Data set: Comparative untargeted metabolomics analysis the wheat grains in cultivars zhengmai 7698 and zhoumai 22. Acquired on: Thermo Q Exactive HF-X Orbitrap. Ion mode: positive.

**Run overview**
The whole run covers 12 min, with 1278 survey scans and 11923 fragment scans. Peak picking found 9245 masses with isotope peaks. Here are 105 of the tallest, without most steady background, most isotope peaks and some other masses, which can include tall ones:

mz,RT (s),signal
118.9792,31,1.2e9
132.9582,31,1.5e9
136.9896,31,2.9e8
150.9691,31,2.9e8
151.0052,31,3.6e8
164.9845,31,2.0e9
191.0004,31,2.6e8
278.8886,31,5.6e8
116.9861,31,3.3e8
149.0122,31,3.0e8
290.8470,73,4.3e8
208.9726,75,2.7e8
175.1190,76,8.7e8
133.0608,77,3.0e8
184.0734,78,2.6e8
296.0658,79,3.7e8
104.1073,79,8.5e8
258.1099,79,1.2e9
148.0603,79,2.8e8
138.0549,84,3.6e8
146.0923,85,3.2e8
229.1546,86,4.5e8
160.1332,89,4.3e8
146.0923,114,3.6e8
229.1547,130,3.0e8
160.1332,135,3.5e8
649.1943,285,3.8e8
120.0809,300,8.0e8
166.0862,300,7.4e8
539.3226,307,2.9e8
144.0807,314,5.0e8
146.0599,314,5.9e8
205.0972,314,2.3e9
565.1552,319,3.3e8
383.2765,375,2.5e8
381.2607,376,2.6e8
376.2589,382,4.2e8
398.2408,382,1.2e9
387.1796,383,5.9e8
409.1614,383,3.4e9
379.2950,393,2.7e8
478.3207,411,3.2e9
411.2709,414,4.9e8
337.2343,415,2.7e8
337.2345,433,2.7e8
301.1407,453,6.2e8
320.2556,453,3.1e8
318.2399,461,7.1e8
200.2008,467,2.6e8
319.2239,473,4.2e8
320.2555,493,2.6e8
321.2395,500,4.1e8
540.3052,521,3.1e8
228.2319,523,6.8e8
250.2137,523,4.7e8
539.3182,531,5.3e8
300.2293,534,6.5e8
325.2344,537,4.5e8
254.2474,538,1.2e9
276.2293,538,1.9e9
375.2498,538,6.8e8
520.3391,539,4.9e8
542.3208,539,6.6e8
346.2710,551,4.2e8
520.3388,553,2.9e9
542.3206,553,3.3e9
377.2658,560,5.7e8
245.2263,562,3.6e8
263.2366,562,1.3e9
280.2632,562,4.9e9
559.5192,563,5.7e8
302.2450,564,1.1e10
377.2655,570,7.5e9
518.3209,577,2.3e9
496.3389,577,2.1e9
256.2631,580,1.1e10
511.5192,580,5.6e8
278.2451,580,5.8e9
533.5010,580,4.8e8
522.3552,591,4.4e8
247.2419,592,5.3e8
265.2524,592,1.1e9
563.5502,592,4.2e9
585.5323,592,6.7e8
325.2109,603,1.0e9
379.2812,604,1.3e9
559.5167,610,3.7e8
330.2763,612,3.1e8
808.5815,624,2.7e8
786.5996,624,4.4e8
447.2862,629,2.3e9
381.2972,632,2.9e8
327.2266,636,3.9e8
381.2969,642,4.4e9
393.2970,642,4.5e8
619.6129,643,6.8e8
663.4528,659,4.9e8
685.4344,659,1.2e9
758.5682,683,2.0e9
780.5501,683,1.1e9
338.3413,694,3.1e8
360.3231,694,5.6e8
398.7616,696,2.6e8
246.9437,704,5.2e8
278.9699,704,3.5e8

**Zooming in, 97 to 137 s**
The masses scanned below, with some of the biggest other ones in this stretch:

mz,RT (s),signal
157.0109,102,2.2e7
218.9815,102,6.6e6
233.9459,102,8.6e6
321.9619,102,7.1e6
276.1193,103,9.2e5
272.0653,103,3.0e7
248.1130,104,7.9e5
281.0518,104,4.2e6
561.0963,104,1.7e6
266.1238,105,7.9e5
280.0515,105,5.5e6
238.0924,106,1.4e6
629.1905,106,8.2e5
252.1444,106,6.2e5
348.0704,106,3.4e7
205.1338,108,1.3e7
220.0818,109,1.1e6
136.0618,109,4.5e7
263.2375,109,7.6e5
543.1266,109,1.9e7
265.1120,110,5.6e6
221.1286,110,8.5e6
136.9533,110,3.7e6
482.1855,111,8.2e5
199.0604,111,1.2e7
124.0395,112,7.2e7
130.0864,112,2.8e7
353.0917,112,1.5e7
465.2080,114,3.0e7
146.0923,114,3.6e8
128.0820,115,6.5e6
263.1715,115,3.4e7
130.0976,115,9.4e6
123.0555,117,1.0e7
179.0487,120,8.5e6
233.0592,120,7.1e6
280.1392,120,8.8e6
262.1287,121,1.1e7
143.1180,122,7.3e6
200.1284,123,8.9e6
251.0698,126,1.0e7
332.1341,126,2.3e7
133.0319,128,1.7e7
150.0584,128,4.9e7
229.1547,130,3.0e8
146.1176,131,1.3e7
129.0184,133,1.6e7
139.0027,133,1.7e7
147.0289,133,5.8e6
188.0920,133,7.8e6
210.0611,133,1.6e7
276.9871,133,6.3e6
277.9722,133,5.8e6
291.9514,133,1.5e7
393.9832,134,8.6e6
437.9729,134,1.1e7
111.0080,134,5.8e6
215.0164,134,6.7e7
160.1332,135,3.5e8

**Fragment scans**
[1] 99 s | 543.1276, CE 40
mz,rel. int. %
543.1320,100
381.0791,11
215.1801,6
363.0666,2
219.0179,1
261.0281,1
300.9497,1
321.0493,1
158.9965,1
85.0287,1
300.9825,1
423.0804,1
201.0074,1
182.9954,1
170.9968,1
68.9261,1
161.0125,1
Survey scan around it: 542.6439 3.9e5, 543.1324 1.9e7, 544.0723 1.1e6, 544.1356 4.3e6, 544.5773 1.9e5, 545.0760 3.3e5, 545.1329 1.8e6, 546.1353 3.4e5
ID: Neutral losses: C6H12O6 to 363.0666. By mass alone: 85.0287 C4H5O2+. Candidate ion formulas, none certain: C22H27N2O12S+ 0.16. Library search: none.

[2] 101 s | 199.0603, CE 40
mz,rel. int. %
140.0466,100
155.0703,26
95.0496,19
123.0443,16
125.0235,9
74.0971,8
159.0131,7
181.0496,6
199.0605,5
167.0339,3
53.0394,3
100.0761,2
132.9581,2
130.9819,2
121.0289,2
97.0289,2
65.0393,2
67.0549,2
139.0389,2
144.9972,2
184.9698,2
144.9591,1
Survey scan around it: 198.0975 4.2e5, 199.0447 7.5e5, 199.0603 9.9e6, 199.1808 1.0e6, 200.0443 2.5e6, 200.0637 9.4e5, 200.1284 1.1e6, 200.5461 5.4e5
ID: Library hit: Syringic acid; C9H10O5; [M+H]+; COc1cc(C(=O)O)cc(OC)c1O.
Assigned peaks:
- 199.0605 C9H11O5+ (precursor)
- 181.0496 C9H9O4+
- 167.0339 C8H7O4+
- 155.0703 C8H11O3+
- 140.0466 C7H8O3+•
- 139.0389 C7H7O3+
- 125.0235 C6H5O3+
- 123.0443 C7H7O2+
- 121.0289 C7H5O2+
- 97.0289 C5H5O2+
- 95.0496 C6H7O+
- 67.0549 C5H7+
- 65.0393 C5H5+
- 53.0394 C4H5+

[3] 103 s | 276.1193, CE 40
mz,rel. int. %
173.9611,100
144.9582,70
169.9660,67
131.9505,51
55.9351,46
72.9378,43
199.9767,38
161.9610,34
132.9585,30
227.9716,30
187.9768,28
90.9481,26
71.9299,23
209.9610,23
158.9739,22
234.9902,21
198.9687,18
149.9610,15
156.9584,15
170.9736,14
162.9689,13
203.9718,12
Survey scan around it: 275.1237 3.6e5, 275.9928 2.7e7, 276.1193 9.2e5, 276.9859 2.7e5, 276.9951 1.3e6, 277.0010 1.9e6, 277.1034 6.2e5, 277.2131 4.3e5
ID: Likely inorganic or metal-containing ion. Confidence 0.80. The spectrum may be mixed.

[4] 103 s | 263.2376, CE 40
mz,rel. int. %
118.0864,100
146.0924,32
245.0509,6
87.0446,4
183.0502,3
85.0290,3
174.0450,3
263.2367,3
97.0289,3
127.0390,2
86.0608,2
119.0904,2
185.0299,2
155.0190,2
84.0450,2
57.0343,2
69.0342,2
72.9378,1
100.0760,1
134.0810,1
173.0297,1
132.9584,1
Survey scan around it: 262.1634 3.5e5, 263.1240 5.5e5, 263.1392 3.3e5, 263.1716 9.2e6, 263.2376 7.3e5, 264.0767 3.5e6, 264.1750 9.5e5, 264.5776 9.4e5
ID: No confident formula. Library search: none. The spectrum may be mixed.

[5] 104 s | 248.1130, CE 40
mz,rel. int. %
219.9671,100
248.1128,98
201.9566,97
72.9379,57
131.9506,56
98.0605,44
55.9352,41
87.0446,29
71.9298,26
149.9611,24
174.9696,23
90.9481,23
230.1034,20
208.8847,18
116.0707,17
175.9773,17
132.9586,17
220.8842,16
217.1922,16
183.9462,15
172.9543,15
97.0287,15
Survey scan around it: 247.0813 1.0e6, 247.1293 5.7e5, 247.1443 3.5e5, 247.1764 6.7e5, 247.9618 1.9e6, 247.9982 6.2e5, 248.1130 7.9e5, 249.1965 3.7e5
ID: Best ion formula, uncertain: C10H18NO6+. This ion alone may not settle the call. Much of the strong signal is not assigned to this ion. The spectrum may be mixed.

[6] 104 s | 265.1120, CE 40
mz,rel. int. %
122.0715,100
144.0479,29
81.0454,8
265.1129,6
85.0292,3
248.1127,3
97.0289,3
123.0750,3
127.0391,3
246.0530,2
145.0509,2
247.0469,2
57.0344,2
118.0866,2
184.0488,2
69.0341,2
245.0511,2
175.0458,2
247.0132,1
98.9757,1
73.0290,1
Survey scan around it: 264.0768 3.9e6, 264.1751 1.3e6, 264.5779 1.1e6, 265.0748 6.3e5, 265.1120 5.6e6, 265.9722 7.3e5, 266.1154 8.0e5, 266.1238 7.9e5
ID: The ion is C12H17N4OS+. Confidence 1.00.
Assigned peaks:
- 265.1129 C12H17N4OS+ (precursor)
- 144.0479 C6H10NOS+
- 122.0715 C6H8N3+
- 81.0454 C4H5N2+

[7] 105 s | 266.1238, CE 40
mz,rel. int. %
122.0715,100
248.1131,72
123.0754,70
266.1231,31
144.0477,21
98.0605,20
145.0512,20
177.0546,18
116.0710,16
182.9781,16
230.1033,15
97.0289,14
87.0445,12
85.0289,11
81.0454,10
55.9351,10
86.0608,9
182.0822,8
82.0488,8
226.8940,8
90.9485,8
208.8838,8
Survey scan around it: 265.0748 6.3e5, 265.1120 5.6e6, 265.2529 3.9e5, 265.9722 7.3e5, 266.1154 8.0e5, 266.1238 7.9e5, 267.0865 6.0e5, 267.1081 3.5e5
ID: Ion C10H20NO7+, likely [M+H]+ of C10H19NO7; structure open. The spectrum may be mixed.

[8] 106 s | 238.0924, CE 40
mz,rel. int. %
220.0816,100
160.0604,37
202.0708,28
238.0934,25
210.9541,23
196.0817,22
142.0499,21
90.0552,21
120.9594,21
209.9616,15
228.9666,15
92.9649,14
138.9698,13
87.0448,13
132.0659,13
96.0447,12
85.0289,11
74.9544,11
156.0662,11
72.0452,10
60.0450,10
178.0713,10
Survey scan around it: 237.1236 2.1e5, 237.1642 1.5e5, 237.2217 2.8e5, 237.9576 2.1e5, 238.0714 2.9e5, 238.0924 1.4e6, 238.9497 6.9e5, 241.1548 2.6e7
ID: Ion C8H16NO7+, likely [M+H]+ of C8H15NO7; structure open. Confidence 0.99.
Assigned peaks:
- 238.0934 C8H16NO7+ (precursor)
- 220.0816 C8H14NO6+
- 202.0708 C8H12NO5+
- 196.0817 C6H14NO6+
- 178.0713 C6H12NO5+
- 160.0604 C6H10NO4+
- 156.0662 C7H10NO3+
- 142.0499 C6H8NO3+
- 132.0659 C5H10NO3+
- 96.0447 C5H6NO+
- 90.0552 C3H8NO2+
- 87.0448 C4H7O2+
- 85.0289 C4H5O2+
- 72.0452 C3H6NO+
- 60.0450 C2H6NO+
Structure candidates for C8H15NO7 [M+H]+, most likely first:
- N-acetyl-glucosaminic acid, CC(=O)NC(C(=O)O)C(O)C(O)C(O)CO, p=0.27
- acetyl (2R,3R,4S)-2-amino-3,4,5,6-tetrahydroxyhexanoate, CC(=O)OC(=O)C(N)C(O)C(O)C(O)CO, p=0.09
- CC(=O)OOC(C(N)C=O)C(O)C(O)CO, p=0.06
- CC(=O)ONC(CO)C(=O)C(O)C(O)CO, p=0.04
- none of these, p=0.54

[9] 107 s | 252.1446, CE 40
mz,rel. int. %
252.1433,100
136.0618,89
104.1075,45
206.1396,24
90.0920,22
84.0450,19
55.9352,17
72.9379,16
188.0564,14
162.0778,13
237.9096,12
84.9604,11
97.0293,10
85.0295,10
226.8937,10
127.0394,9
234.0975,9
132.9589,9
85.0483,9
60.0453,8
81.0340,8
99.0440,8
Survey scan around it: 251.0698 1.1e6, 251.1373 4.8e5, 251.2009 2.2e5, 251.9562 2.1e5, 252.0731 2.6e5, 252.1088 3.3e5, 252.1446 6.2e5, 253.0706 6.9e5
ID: By mass alone: 162.0778 C7H8N5+, 104.1075 C5H14NO+, 90.0920 C4H12NO+, 60.0453 C2H6NO+. No confident formula. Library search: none. The spectrum may be mixed.

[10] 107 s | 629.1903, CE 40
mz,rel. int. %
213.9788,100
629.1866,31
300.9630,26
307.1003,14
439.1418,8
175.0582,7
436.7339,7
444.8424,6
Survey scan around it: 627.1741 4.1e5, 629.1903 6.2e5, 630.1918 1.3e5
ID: Best ion formula, uncertain: C22H38NaO19+. This scan alone may not settle the call. Much of the strong signal is not assigned to this ion.

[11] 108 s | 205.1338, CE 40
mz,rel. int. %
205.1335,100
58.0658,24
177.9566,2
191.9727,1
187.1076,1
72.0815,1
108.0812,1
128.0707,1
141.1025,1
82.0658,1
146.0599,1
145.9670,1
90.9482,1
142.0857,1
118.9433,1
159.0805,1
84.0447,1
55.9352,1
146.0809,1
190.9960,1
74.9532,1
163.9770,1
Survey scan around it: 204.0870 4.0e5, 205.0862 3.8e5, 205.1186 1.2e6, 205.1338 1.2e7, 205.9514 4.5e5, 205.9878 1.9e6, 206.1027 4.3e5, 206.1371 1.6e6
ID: Ion C12H17N2O+, likely [M+H]+ of C12H16N2O; structure open. Confidence 0.90.
Assigned peaks:
- 205.1335 C12H17N2O+ (precursor)
- 58.0658 C3H8N+
Structure candidates for C12H16N2O [M+H]+, most likely first:
- N-Methylcytisine, CN1CC2CC(C1)c1cccc(=O)n1C2, p=0.48
- none of these, p=0.52

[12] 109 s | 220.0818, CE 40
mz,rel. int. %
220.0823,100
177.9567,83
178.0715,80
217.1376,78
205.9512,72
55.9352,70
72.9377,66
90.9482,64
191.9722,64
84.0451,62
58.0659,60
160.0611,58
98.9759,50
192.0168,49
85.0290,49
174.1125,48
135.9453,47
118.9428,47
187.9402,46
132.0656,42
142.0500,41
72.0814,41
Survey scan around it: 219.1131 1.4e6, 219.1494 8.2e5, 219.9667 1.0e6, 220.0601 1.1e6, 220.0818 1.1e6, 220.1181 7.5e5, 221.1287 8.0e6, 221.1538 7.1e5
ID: Ion C8H14NO6+, likely [M+H]+ of C8H13NO6; structure open. The spectrum may be mixed.

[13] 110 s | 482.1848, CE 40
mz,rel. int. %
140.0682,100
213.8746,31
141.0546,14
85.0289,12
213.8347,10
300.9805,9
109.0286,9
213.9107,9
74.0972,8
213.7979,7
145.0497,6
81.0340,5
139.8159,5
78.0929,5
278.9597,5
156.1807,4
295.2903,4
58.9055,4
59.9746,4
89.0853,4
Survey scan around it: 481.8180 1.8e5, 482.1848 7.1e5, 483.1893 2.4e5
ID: By mass alone: 109.0286 C6H5O2+, 85.0289 C4H5O2+, 81.0340 C5H5O+, 74.0972 C4H12N+. No confident formula. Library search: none.

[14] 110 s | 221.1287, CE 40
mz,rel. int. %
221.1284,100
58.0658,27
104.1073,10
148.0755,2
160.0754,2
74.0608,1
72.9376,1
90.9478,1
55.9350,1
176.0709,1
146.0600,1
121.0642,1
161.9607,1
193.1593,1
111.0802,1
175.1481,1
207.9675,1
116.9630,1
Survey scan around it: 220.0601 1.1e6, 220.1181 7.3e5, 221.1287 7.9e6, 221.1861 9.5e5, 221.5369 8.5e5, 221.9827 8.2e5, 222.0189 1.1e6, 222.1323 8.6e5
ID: Ion C12H17N2O2+, likely [M+H]+ of C12H16N2O2; structure open. Confidence 0.80.
Assigned peaks:
- 221.1284 C12H17N2O2+ (precursor)
- 160.0754 C10H10NO+
- 148.0755 C9H10NO+
- 74.0608 C3H8NO+
- 58.0658 C3H8N+
Structure candidates for C12H16N2O2 [M+H]+, most likely first:
- O=c1cccc2n1CC1CC2CN(CO)C1, p=0.46
- C[N+]1([O-])CC2CC(C1)c1cccc(=O)n1C2, p=0.03
- none of these, p=0.51

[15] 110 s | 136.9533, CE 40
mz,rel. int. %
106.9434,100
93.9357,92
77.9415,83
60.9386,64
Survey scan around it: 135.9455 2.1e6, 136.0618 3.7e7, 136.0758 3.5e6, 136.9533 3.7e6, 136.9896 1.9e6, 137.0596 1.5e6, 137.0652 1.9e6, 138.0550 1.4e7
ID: Likely inorganic or metal-containing ion. Confidence 0.80. The spectrum may be mixed.

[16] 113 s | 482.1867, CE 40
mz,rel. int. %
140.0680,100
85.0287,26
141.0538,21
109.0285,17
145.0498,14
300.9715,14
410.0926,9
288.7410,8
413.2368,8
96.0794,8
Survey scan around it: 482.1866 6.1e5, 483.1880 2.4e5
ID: By mass alone: 85.0287 C4H5O2+. Candidate ion formulas, none certain: C27H29N3NaO2S+ 0.11. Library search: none.

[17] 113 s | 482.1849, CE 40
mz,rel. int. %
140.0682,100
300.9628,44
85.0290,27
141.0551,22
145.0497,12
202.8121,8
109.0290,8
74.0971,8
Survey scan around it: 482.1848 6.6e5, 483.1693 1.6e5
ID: By mass alone: 141.0551 C7H9O3+, 109.0290 C6H5O2+, 85.0290 C4H5O2+, 74.0971 C4H12N+. No confident formula. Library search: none.

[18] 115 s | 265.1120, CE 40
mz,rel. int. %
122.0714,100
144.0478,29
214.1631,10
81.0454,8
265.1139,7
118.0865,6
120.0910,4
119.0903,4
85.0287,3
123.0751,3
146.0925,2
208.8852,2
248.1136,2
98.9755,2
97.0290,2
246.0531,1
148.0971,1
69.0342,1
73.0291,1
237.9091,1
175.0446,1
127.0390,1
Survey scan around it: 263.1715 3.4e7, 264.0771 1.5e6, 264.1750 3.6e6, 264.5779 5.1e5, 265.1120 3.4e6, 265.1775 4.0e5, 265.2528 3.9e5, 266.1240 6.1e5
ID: Best ion formula, uncertain: C12H17N4OS+. The call may need more than this one scan. Confidence 0.84.
Assigned peaks:
- 265.1139 C12H17N4OS+ (precursor)
- 144.0478 C6H10NOS+
- 122.0714 C6H8N3+
- 81.0454 C4H5N2+

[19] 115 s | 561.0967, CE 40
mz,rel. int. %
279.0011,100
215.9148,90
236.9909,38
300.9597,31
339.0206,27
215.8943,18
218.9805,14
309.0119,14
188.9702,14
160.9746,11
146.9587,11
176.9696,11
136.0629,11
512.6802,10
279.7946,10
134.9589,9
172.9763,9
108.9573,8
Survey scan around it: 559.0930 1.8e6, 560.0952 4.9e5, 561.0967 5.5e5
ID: Likely inorganic or metal-containing ion. Confidence 0.65.

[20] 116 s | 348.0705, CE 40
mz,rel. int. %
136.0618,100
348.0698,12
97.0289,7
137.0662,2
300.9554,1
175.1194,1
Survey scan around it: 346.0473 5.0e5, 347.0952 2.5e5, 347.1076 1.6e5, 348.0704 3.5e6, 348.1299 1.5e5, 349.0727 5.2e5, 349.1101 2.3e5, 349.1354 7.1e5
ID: [M+H]+ of C10H14N5O7P, probably adenosine 5'-monophosphate, Nc1ncnc2c1ncn2C1OC(COP(=O)(O)O)C(O)C1O. Confidence 0.79. Likely class: Purine nucleotides.
Assigned peaks:
- 348.0698 C10H15N5O7P+ (precursor)
- 97.0289 C5H5O2+
Structure candidates for C10H14N5O7P [M+H]+, most likely first:
- adenosine 5'-monophosphate, Nc1ncnc2c1ncn2C1OC(COP(=O)(O)O)C(O)C1O, p=0.79
- 2'-Adenylic acid, Nc1ncnc2c1ncn2C1OC(CO)C(O)C1OP(=O)(O)O, p=0.05
- 3'-AMP, Nc1ncnc2c1ncn2C1OC(CO)C(OP(=O)(O)O)C1O, p=0.04
- 7-(5-O-phosphono-ribofuranosyl)-7H-purin-2-amine, N=c1nc2ncn(C3OC(COP(=O)(O)O)C(O)C3O)c2c[nH]1, p=0.03
- none of these, p=0.09

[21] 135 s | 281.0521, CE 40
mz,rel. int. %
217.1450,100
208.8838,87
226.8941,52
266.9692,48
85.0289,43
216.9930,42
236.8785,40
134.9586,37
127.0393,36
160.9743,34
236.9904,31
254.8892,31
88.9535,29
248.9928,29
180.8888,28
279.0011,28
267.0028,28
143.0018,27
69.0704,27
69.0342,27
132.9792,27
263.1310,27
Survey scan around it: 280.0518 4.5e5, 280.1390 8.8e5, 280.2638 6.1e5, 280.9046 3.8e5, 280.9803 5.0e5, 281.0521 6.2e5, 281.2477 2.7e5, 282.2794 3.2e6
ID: Likely inorganic or metal-containing ion. This scan alone may not settle the call. Confidence 0.78. The spectrum may be mixed.

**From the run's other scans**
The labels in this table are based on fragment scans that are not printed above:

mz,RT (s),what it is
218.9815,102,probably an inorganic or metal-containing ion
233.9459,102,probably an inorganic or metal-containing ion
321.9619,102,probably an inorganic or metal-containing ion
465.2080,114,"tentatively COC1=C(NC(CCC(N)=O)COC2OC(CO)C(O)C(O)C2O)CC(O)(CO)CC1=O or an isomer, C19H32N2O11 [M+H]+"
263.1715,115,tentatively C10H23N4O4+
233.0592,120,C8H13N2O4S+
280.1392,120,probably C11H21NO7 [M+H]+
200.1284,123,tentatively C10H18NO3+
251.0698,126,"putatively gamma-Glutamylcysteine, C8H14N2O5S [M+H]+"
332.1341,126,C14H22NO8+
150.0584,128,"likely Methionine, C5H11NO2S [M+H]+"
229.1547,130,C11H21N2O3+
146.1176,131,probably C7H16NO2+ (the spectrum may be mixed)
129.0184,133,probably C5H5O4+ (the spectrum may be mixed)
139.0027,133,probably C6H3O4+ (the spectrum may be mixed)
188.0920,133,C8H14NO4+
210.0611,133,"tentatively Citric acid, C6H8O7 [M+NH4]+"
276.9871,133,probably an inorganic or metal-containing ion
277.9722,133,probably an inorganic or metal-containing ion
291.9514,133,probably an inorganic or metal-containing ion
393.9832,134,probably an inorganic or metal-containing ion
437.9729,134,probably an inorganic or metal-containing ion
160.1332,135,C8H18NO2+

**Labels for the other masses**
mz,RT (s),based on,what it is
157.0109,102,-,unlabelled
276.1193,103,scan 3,probably an inorganic or metal-containing ion
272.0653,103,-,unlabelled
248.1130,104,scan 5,tentatively C10H18NO6+ (the spectrum may be mixed)
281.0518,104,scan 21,probably an inorganic or metal-containing ion
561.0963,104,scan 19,probably an inorganic or metal-containing ion
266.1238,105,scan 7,probably C10H19NO7 [M+H]+ (the spectrum may be mixed)
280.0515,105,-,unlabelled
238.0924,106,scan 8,probably C8H15NO7 [M+H]+
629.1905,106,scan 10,tentatively C22H38NaO19+ (the spectrum may be mixed)
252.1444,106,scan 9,unlabelled
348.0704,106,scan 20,"likely adenosine 5'-monophosphate, C10H14N5O7P [M+H]+"
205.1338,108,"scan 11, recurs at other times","probably C12H16N2O [M+H]+ (perhaps background, or a peak's tail)"
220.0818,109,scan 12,probably C8H13NO6 [M+H]+ (the spectrum may be mixed)
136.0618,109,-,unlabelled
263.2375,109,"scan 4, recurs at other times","unlabelled (perhaps background, or a peak's tail)"
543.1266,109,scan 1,unlabelled
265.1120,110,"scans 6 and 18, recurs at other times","C12H17N4OS+ (perhaps background, or a peak's tail)"
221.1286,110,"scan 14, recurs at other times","probably C12H16N2O2 [M+H]+ (perhaps background, or a peak's tail)"
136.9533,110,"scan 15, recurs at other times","probably an inorganic or metal-containing ion (perhaps background, or a peak's tail)"
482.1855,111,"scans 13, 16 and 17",unlabelled
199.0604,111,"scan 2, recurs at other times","putatively Syringic acid, C9H10O5 [M+H]+ (perhaps background, or a peak's tail)"
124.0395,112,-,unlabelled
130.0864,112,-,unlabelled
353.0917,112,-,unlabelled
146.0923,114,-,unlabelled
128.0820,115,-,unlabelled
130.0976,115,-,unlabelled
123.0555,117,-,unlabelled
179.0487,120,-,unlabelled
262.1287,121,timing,probably [M+H-H2O]+ of the molecule that gives 280.1392 (C11H21NO7)
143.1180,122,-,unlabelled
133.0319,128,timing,probably [M+H-NH3]+ of the molecule that gives 150.0584 (likely Methionine)
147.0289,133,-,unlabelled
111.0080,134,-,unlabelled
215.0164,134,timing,probably [M+Na]+ of the molecule that gives 210.0611 (tentatively Citric acid)

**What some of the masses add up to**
- At 120 s, 2 masses probably come from one molecule, C11H21NO7: 280.1392 [M+H]+ and 262.1287 [M+H-H2O]+.
- At 128 s, 2 masses probably come from one molecule, likely Methionine (C5H11NO2S): 150.0584 [M+H]+ and 133.0319 [M+H-NH3]+.
- At 133 s, 2 masses probably come from one molecule, tentatively Citric acid (C6H8O7): 210.0611 [M+NH4]+ and 215.0164 [M+Na]+.